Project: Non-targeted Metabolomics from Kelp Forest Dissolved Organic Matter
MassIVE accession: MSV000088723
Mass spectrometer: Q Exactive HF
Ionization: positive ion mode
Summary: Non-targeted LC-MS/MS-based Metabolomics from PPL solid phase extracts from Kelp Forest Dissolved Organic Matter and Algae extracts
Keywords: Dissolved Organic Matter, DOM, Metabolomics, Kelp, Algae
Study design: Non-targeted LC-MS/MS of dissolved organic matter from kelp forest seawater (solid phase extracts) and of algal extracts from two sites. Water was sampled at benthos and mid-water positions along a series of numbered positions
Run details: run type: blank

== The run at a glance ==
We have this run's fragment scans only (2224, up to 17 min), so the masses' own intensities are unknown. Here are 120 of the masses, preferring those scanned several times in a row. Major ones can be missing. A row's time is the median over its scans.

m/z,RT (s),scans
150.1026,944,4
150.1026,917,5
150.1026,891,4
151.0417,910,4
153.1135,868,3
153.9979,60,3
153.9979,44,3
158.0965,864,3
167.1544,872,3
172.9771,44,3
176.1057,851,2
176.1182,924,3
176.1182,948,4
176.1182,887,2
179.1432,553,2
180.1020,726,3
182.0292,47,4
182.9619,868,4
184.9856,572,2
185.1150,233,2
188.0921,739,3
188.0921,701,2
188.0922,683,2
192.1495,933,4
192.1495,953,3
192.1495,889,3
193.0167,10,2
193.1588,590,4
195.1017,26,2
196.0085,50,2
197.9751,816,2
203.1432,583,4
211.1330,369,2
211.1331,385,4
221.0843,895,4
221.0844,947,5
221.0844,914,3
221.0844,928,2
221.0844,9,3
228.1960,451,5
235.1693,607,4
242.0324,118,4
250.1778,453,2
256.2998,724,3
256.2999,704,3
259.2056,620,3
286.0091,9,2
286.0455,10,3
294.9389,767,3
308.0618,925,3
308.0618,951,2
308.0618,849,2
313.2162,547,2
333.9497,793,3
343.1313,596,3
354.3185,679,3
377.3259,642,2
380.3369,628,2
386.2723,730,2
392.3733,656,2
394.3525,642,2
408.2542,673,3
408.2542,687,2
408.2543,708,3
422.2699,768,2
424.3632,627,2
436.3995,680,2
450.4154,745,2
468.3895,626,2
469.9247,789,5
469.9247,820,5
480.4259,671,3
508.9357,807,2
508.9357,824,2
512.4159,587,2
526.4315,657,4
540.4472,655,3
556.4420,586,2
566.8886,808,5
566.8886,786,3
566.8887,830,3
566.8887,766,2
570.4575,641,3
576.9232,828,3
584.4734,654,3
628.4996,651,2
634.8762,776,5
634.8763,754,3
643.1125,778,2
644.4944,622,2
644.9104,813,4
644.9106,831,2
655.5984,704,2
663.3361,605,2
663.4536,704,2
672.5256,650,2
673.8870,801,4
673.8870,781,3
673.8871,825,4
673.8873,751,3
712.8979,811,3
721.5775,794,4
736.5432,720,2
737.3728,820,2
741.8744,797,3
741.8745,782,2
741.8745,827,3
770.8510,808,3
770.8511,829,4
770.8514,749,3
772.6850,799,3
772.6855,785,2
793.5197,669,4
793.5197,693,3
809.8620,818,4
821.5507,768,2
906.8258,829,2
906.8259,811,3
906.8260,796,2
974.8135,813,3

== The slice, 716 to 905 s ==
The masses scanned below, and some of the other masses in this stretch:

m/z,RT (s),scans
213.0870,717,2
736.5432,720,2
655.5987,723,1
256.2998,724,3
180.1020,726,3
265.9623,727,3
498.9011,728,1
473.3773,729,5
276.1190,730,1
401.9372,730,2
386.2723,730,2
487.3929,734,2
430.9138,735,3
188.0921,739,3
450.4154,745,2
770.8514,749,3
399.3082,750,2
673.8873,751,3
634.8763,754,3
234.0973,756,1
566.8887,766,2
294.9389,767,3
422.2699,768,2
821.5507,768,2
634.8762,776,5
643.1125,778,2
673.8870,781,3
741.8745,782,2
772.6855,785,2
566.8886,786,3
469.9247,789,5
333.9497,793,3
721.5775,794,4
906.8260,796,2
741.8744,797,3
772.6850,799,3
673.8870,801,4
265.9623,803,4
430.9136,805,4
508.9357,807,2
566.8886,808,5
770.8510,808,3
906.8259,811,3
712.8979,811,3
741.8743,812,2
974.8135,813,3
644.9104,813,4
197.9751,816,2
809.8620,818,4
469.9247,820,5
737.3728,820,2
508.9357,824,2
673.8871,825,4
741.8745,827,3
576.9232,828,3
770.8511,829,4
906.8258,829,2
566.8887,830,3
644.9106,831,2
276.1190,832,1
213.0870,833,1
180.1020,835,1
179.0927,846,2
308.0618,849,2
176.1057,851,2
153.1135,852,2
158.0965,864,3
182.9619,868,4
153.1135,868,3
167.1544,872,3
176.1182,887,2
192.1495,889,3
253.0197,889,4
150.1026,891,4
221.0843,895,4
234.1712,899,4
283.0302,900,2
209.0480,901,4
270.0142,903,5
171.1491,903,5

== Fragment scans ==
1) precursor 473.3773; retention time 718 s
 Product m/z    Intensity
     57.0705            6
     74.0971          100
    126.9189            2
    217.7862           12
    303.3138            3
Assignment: Candidate ion formulas, none certain: C26H53N2O3S+ 0.31.

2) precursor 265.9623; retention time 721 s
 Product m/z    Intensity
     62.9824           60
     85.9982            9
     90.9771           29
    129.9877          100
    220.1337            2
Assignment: Reads as inorganic or metal-containing ion. (p = 0.80)

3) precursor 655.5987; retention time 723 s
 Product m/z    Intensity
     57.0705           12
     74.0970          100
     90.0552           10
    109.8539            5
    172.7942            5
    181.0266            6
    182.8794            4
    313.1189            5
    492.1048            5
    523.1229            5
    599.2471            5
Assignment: Candidate ion formulas, none certain: C39H79N2O5+ 0.49.

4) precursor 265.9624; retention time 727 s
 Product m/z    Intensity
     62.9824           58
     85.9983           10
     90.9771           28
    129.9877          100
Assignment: Reads as inorganic or metal-containing ion. (p = 0.80)

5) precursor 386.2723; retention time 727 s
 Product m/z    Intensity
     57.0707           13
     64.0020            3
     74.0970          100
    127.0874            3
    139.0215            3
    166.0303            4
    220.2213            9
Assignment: Candidate ion formulas, none certain: C21H40NO3S+ 0.54. Top candidate: [M+H]+ of C21H39NO3S. Under C21H40NO3S+: fragments: 74.0970 C4H12N+, 57.0707 C4H9+.

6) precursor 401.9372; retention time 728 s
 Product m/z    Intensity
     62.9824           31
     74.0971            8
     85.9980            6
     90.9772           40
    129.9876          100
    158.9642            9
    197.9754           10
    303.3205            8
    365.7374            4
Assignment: Reads as inorganic or metal-containing ion. (p = 0.80)

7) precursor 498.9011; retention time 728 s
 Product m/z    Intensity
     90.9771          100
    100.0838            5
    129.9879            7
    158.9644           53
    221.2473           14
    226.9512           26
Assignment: Reads as salt cluster ion. (p = 0.96)

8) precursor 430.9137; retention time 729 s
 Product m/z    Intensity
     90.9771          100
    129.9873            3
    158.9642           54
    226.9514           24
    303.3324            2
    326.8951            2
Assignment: Reads as salt cluster ion. (p = 0.84)

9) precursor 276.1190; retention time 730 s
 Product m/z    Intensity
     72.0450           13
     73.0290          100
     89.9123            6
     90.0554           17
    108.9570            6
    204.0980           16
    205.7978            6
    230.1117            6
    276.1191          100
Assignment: The ion is C10H18N3O6+. (p = 0.96).
Fragment ions:
  72.0450: C3H6NO+
  73.0290: C3H5O2+
  90.0554: C3H8NO2+
  204.0980: C7H14N3O4+ loss of C3H4O2
  276.1191: C10H18N3O6+ (precursor)

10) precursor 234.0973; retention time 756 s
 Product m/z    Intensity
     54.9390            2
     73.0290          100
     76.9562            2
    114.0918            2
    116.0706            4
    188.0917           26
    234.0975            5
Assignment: The ion is C9H16NO6+. (p = 0.99).
Possible structures for C9H15NO6 [M+H]+ (probability):
  2-[bis(2-formyloxyethyl)amino]ethyl formate, O=COCCN(CCOC=O)CCOC=O (0.42)
  3-[bis(2-formyloxyethyl)amino]propanoic acid, O=COCCN(CCOC=O)CCC(=O)O (0.05)
  3-[bis(2-carboxyethyl)amino]propanoic acid, O=C(O)CCN(CCC(=O)O)CCC(=O)O (0.04)
  other (0.49)
Fragment ions:
  73.0290: C3H5O2+
  116.0706: C5H10NO2+
  188.0917: C8H14NO4+ loss of CH2O2
  234.0975: C9H16NO6+ (precursor)

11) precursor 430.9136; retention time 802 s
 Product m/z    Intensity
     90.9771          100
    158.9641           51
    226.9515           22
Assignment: Reads as salt cluster ion. (p = 0.84)

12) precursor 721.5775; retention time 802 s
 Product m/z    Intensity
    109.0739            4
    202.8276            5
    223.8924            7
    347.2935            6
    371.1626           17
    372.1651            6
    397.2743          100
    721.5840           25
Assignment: Tentative composition C42H82NaO5S+. Another ion of the same compound would help confirm this.

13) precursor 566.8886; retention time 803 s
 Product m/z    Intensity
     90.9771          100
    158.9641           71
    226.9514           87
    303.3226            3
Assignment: Reads as salt cluster ion. (p = 0.80)

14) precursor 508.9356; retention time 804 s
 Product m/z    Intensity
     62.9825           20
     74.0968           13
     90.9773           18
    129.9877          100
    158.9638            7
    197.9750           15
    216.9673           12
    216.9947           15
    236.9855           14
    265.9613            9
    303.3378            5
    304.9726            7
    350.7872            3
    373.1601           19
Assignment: Reads as inorganic or metal-containing ion. (p = 0.80)

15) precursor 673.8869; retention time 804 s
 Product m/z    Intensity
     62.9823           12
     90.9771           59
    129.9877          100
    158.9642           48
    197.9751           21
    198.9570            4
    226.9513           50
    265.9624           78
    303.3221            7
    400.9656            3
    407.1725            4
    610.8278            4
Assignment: Reads as inorganic or metal-containing ion. (p = 0.80)

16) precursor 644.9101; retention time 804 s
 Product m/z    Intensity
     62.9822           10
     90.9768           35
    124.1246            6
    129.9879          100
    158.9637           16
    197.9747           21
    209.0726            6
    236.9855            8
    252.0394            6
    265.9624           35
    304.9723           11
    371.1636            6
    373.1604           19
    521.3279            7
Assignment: Reads as inorganic or metal-containing ion. (p = 0.80)

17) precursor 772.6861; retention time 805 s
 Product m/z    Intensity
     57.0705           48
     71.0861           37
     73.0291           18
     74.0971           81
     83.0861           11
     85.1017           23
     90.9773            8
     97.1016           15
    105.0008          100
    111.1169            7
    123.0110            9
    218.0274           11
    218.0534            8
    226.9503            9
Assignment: Unassigned.

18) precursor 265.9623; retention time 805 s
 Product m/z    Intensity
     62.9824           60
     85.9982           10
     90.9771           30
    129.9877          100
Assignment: Reads as inorganic or metal-containing ion. (p = 0.80)

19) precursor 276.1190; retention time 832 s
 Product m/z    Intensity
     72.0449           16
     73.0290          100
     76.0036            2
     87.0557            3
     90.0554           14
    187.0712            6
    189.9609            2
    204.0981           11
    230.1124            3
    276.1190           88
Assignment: The ion is C10H18N3O6+. (p = 0.96).
Fragment ions:
  72.0449: C3H6NO+
  73.0290: C3H5O2+
  90.0554: C3H8NO2+
  187.0712: C7H11N2O4+ loss of C3H7NO2
  204.0981: C7H14N3O4+ loss of C3H4O2
  276.1190: C10H18N3O6+ (precursor)

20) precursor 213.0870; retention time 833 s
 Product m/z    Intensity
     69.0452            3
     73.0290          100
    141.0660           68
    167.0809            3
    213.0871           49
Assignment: Ion C9H13N2O4+, likely [M+H]+ of C9H12N2O4; structure open. (p = 0.84).
Possible structures for C9H12N2O4 [M+H]+ (probability):
  3-[3-(2-carboxyethyl)imidazol-3-ium-1-yl]propanoic acid, O=C([O-])CC[n+]1ccn(CCC(=O)O)c1 (0.12)
  other (0.88)
Fragment ions:
  73.0290: C3H5O2+
  141.0660: C6H9N2O2+ loss of C3H4O2
  213.0871: C9H13N2O4+ (precursor)

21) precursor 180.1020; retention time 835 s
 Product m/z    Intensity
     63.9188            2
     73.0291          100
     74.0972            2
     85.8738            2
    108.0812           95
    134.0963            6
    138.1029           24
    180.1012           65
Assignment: The ion is C10H14NO2+. (p = 1.00).
Fragment ions:
  73.0291: C3H5O2+
  108.0812: C7H10N+ loss of C3H4O2
  134.0963: C9H12N+ loss of CH2O2
  180.1012: C10H14NO2+ (precursor)

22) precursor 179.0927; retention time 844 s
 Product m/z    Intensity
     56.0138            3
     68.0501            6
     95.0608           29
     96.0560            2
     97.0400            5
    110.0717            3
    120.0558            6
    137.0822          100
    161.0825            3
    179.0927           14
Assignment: The ion is C8H11N4O+. (p = 1.00).
Fragment ions:
  68.0501: C4H6N+
  95.0608: C5H7N2+ loss of C3H4N2O
  97.0400: C4H5N2O+ loss of C4H6N2
  120.0558: C6H6N3+ loss of C2H5NO
  137.0822: C6H9N4+ loss of C2H2O
  179.0927: C8H11N4O+ (precursor)

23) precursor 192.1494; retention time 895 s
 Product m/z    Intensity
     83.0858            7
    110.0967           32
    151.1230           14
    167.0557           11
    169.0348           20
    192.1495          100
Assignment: Tentative composition C11H18N3+. (p = 0.57).
Possible structures for C11H17N3 [M+H]+ (probability):
  2-cyclohexyl-4,6-dimethyl-1,3,5-triazine, Cc1nc(C)nc(C2CCCCC2)n1 (0.14)
  other (0.86)
Fragment ions:
  83.0858: C6H11+
  110.0967: C7H12N+ loss of C4H6N2
  151.1230: C9H15N2+ loss of C2H3N
  192.1495: C11H18N3+ (precursor)

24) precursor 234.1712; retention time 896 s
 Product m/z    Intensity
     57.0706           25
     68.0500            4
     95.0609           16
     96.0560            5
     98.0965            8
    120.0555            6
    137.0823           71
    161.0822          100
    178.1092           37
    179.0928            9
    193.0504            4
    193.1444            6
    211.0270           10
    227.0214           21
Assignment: Ion C12H20N5+, likely [M+H]+ of C12H19N5; structure open. (p = 0.75).
Fragment ions:
  57.0706: C4H9+
  95.0609: C5H7N2+
  96.0560: C4H6N3+
  98.0965: C6H12N+
  120.0555: C6H6N3+
  137.0823: C6H9N4+ loss of C6H11N
  161.0822: C8H9N4+ loss of C4H11N
  178.1092: C8H12N5+ loss of C4H8
  193.1444: C10H17N4+ loss of C2H3N

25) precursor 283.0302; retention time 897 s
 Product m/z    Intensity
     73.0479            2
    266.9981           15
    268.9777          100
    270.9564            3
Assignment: Reads as inorganic or metal-containing ion. (p = 0.80)

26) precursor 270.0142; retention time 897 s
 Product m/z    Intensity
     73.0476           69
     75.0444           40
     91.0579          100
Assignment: Reads as siloxane background ion. A better scan would help confirm this. (p = 0.93)

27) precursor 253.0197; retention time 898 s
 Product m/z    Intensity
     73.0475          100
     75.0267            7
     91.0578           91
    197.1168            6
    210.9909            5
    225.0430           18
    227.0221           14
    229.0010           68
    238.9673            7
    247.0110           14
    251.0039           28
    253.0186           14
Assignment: Likely iron adduct ion: FeC7H17O4S+. (p = 0.92)

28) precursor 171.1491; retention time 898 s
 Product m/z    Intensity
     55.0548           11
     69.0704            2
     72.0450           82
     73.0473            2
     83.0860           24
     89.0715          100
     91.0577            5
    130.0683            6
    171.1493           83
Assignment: Ion C9H19N2O+, likely [M+H]+ of C9H18N2O; structure open. (p = 0.90).
Possible structures for C9H18N2O [M+H]+ (probability):
  3-Cyclohexyl-1,1-dimethylurea, CN(C)C(=O)NC1CCCCC1 (0.15)
  other (0.85)
Fragment ions:
  55.0548: C4H7+
  72.0450: C3H6NO+ loss of C6H13N
  83.0860: C6H11+ loss of C3H8N2O
  89.0715: C3H9N2O+ loss of C6H10
  171.1493: C9H19N2O+ (precursor)

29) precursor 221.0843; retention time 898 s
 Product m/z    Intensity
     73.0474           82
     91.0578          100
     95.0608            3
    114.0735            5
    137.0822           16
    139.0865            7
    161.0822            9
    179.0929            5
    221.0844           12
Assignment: Reads as metal adduct ion. (p = 0.97)

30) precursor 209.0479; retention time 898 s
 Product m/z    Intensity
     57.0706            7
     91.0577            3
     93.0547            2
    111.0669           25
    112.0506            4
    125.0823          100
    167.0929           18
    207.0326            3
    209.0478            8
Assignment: Unknown.

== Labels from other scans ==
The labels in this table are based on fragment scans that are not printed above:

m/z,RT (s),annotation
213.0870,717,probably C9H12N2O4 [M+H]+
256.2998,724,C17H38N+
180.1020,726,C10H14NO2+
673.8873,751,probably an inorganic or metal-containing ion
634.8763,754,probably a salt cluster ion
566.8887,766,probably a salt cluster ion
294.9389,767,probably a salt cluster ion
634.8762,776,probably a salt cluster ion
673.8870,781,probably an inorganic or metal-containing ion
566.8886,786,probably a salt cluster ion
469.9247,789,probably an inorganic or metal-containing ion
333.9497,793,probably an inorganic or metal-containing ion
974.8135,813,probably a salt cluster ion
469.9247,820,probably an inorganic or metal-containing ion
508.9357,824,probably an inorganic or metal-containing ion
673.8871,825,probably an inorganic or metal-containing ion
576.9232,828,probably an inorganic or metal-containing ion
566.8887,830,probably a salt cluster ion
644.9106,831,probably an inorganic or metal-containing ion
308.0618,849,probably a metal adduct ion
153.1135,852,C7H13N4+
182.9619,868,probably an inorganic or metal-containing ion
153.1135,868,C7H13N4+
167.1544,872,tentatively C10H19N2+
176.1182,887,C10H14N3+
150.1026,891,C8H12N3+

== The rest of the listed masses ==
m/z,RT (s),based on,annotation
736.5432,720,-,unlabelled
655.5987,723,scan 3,unlabelled
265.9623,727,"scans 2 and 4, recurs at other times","probably an inorganic or metal-containing ion (perhaps background, or a peak's tail)"
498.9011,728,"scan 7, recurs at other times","probably a salt cluster ion (perhaps background, or a peak's tail)"
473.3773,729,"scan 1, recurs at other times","unlabelled (perhaps background, or a peak's tail)"
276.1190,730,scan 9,C10H18N3O6+
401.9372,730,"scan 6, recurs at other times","probably an inorganic or metal-containing ion (perhaps background, or a peak's tail)"
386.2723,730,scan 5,unlabelled
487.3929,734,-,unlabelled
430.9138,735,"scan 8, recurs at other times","probably a salt cluster ion (perhaps background, or a peak's tail)"
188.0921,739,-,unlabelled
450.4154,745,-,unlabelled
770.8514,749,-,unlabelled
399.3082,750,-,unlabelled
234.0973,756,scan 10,C9H16NO6+
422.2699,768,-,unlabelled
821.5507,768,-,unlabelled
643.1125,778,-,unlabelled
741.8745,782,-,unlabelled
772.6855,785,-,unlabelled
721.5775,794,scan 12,tentatively C42H82NaO5S+
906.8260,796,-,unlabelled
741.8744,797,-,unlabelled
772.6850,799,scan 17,unlabelled
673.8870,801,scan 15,probably an inorganic or metal-containing ion
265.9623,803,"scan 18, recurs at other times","probably an inorganic or metal-containing ion (perhaps background, or a peak's tail)"
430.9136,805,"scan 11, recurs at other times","probably a salt cluster ion (perhaps background, or a peak's tail)"
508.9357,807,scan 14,probably an inorganic or metal-containing ion
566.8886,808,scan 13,probably a salt cluster ion
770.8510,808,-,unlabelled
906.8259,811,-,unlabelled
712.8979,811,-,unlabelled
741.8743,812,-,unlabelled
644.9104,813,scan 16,probably an inorganic or metal-containing ion
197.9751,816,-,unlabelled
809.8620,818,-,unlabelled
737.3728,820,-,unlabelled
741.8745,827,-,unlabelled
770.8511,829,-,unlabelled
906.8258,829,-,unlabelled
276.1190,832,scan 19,C10H18N3O6+
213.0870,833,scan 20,probably C9H12N2O4 [M+H]+
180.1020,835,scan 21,C10H14NO2+
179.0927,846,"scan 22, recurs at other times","C8H11N4O+ (perhaps background, or a peak's tail)"
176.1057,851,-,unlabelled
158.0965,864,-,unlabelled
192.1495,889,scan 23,tentatively C11H18N3+
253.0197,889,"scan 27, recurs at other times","probably an iron adduct ion (perhaps background, or a peak's tail)"
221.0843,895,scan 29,probably a metal adduct ion
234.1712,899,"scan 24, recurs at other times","probably C12H19N5 [M+H]+ (perhaps background, or a peak's tail)"
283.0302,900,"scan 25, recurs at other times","probably an inorganic or metal-containing ion (perhaps background, or a peak's tail)"
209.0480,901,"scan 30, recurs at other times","unlabelled (perhaps background, or a peak's tail)"
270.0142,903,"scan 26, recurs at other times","probably a siloxane background ion (perhaps background, or a peak's tail)"
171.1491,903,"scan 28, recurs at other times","probably C9H18N2O [M+H]+ (perhaps background, or a peak's tail)"